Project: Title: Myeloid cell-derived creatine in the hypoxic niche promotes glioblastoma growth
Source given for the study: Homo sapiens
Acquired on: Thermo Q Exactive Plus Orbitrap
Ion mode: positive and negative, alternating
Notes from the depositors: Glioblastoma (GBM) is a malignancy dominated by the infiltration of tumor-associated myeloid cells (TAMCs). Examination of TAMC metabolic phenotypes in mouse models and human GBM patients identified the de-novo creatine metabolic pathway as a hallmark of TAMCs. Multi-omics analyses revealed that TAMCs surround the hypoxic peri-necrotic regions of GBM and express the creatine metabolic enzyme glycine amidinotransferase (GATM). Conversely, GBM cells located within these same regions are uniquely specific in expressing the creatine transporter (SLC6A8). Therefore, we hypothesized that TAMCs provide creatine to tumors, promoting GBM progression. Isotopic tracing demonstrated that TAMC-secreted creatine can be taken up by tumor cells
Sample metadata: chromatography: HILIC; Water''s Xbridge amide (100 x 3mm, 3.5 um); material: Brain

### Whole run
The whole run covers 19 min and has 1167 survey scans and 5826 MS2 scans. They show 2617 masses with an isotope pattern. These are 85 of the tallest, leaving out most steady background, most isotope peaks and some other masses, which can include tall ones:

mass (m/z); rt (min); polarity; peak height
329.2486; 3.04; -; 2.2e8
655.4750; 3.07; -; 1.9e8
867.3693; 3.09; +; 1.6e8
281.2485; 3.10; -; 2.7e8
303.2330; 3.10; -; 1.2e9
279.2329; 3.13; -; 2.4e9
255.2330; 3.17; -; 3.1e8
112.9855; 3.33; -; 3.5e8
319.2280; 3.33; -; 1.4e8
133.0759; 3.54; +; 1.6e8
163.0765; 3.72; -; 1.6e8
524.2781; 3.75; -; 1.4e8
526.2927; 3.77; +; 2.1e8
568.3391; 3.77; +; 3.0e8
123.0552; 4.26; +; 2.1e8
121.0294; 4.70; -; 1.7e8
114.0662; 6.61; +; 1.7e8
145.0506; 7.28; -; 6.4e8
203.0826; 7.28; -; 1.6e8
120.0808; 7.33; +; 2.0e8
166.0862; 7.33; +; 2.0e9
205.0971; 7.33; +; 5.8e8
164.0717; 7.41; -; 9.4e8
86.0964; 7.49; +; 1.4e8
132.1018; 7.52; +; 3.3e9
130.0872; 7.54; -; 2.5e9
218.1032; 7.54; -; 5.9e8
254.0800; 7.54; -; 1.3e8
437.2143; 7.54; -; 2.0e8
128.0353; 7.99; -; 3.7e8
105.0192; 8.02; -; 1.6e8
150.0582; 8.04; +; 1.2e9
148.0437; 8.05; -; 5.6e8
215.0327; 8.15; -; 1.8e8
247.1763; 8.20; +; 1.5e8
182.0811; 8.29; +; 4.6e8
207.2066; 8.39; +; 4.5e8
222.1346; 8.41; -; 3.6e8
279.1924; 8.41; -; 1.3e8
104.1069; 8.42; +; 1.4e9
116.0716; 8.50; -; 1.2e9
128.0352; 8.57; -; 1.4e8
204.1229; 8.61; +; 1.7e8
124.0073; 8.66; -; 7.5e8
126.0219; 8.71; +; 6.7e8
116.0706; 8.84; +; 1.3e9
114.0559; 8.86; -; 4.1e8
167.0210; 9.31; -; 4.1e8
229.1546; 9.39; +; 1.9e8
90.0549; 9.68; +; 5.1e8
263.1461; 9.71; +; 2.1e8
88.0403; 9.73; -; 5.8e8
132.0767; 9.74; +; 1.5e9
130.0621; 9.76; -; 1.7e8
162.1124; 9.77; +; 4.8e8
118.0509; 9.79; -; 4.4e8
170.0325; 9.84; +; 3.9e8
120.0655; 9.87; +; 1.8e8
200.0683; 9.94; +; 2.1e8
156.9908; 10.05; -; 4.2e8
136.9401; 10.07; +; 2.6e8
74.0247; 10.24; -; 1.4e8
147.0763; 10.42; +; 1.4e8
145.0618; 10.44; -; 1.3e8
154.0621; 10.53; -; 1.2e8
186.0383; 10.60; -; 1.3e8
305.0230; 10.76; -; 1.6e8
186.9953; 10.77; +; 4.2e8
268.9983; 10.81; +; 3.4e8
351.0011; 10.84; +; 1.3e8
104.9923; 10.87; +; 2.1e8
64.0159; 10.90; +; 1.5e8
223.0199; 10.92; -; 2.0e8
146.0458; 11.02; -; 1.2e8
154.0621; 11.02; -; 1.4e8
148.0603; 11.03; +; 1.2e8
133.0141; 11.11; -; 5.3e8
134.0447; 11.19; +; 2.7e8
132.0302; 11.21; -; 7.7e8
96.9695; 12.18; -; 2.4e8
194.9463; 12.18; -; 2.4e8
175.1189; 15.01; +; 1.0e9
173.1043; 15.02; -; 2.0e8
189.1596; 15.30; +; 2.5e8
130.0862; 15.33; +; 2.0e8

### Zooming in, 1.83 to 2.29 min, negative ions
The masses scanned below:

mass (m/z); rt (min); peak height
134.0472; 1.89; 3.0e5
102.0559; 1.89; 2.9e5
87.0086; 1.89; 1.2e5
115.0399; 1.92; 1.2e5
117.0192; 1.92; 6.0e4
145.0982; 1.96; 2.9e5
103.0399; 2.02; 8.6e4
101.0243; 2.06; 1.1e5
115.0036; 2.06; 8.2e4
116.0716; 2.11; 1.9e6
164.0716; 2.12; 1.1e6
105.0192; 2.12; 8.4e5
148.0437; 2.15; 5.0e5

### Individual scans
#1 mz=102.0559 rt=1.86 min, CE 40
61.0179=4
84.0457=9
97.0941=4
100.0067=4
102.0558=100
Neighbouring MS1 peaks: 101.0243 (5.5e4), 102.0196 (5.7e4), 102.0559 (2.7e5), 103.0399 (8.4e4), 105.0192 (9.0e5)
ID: C4H8NO2-; most likely C4H9NO2 as [M-H]-. No structure assigned.

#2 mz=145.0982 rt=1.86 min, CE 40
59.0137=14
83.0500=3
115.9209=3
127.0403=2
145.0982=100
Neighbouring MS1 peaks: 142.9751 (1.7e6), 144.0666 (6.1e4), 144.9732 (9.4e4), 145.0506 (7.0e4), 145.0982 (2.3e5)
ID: Ion formula C6H13N2O2-; adduct and structure open. (p = 1.00).
Peak formulas, by exact mass:
- 145.0982 precursor
- 83.0500 C5H7O-
- 59.0137 C2H3O2-

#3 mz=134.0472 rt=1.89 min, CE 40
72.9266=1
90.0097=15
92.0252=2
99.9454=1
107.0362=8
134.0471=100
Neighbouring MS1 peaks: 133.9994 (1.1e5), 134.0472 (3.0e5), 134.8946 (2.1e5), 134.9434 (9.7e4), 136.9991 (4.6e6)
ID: Ion formula C5H4N5-; adduct and structure open. (p = 1.00).
Peak formulas, by exact mass:
- 134.0471 precursor
- 107.0362 C4H3N4-
- 92.0252 C4H2N3-
- 90.0097 C4N3-

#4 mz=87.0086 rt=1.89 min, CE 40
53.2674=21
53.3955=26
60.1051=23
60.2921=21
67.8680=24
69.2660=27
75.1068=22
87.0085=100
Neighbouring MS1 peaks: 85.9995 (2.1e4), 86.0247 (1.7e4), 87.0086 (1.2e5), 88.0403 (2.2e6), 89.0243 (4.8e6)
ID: Ion formula C3H3O3-; adduct and structure open. This ion alone may not settle the call.

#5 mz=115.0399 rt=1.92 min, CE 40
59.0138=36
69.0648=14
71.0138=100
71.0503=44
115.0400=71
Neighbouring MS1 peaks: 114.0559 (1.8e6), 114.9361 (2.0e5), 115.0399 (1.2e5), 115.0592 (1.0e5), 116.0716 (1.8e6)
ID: Ion formula C5H7O3-; adduct and structure open. (p = 1.00).
Peak formulas, by exact mass:
- 115.0400 precursor
- 71.0503 C4H7O-
- 71.0138 C3H3O2-
- 59.0138 C2H3O2-

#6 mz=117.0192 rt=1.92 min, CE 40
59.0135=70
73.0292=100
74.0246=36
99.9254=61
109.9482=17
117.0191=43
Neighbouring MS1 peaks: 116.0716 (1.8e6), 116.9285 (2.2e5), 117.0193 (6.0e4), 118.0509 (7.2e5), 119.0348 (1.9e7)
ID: Ion formula C4H5O4-; adduct and structure open. (p = 1.00).
Peak formulas, by exact mass:
- 117.0191 precursor
- 73.0292 C3H5O2-
- 59.0135 C2H3O2-

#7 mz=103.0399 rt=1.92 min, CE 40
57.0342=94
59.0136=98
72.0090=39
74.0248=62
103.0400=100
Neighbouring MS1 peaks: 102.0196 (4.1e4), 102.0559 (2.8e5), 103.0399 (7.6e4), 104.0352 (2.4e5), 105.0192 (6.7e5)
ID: Ion formula C4H7O3-; adduct and structure open. (p = 1.00).
Peak formulas, by exact mass:
- 103.0400 precursor
- 59.0136 C2H3O2-
- 57.0342 C3H5O-

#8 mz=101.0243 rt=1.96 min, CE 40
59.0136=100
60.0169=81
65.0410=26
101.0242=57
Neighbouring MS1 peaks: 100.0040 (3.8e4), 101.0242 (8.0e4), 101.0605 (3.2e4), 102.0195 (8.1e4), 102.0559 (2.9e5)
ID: Ion formula C4H5O3-; adduct and structure open.

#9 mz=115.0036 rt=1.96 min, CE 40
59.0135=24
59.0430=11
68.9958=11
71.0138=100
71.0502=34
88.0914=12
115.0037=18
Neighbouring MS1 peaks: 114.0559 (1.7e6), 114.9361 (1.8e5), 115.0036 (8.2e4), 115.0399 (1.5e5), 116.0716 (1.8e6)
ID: Ion formula C4H3O4-; adduct and structure open. (p = 1.00).
Peak formulas, by exact mass:
- 115.0037 precursor
- 71.0138 C3H3O2-
- 59.0135 C2H3O2-

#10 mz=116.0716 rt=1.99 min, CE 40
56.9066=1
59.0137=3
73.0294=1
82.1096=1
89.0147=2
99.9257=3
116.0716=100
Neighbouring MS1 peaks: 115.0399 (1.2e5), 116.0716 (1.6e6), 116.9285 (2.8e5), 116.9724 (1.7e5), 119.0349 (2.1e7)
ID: Ion formula probably C5H10NO2-.

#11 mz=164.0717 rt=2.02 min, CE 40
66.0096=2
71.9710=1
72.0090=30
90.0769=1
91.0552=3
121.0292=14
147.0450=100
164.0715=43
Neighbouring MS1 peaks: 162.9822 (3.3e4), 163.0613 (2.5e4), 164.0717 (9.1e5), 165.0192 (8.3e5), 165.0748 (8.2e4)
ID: Phenylalanine, NC(Cc1ccccc1)C(=O)O or a close isomer (C9H11NO2, [M-H]-). (p = 0.95).
Structure candidates for C9H11NO2 [M-H]-, most likely first:
- Phenylalanine, NC(Cc1ccccc1)C(=O)O, p=0.48
- other, p=0.52
Peak formulas, by exact mass:
- 164.0715 precursor
- 147.0450 C9H7O2-
- 121.0292 C7H5O2-
- 72.0090 C2H2NO2-

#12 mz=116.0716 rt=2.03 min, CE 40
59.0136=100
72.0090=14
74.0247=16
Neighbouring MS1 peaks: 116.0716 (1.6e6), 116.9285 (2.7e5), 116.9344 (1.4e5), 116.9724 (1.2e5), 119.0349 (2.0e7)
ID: Ion formula C5H10NO2-; adduct and structure open. (p = 1.00). Likely class: Carboxylic acids and derivatives.
Peak formulas, by exact mass:
- 74.0247 C2H4NO2-
- 72.0090 C2H2NO2-
- 59.0136 C2H3O2-

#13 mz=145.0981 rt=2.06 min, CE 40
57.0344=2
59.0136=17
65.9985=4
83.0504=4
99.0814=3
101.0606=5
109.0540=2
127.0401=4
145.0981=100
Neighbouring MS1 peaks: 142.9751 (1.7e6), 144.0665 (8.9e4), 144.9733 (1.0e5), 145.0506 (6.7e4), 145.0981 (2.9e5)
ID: Ion formula C6H13N2O2-; adduct and structure open. (p = 1.00).
Peak formulas, by exact mass:
- 145.0981 precursor
- 109.0540 C6H7NO-•
- 101.0606 C5H9O2-
- 83.0504 C5H7O-
- 65.9985 C3NO-
- 59.0136 C2H3O2-
- 57.0344 C3H5O-

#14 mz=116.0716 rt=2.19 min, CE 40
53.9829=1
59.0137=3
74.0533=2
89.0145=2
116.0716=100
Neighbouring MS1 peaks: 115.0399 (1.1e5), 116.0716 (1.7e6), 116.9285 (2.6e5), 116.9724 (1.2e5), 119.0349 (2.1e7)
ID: Ion formula C5H10NO2-; adduct and structure open.

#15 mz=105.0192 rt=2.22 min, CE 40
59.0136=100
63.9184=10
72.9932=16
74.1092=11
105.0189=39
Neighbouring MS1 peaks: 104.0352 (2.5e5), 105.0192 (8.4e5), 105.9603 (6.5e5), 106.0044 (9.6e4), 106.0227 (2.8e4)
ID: Ion formula C3H5O4-; adduct and structure open. (p = 1.00).
Peak formulas, by exact mass:
- 105.0189 precursor
- 72.9932 C2HO3-
- 59.0136 C2H3O2-

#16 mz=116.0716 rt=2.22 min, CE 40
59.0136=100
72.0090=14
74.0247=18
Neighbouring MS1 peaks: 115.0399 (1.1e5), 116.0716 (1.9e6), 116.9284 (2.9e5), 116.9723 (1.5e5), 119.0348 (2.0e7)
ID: Ion formula C5H10NO2-; adduct and structure open. (p = 1.00). Likely class: Carboxylic acids and derivatives.
Peak formulas, by exact mass:
- 74.0247 C2H4NO2-
- 72.0090 C2H2NO2-
- 59.0136 C2H3O2-

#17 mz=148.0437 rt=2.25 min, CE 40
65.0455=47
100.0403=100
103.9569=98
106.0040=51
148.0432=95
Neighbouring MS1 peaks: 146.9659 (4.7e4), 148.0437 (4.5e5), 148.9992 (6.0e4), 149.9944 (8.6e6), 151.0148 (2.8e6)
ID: [M-H]- of C5H11NO2S; a weak lead is Methionine, CSCCC(N)C(=O)O or something close to it.

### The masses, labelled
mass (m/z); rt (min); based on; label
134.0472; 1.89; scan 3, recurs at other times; C5H4N5- (perhaps background, or a peak's tail)
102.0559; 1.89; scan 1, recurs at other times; probably C4H9NO2 [M-H]- (perhaps background, or a peak's tail)
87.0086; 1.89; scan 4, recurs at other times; probably C3H3O3- (perhaps background, or a peak's tail)
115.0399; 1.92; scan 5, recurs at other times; C5H7O3- (perhaps background, or a peak's tail)
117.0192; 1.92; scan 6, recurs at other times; C4H5O4- (perhaps background, or a peak's tail)
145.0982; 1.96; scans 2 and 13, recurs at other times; C6H13N2O2- (perhaps background, or a peak's tail)
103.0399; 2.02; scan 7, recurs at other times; C4H7O3- (perhaps background, or a peak's tail)
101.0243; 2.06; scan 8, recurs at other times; probably C4H5O3- (perhaps background, or a peak's tail)
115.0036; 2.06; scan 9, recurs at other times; C4H3O4- (perhaps background, or a peak's tail)
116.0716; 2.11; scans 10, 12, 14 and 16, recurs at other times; tentatively C5H10NO2- (perhaps background, or a peak's tail)
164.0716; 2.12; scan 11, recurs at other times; Phenylalanine or an isomer, C9H11NO2 [M-H]- (perhaps background, or a peak's tail)
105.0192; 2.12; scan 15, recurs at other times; C3H5O4- (perhaps background, or a peak's tail)
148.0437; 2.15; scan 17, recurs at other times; tentatively Methionine or an isomer, C5H11NO2S [M-H]- (perhaps background, or a peak's tail)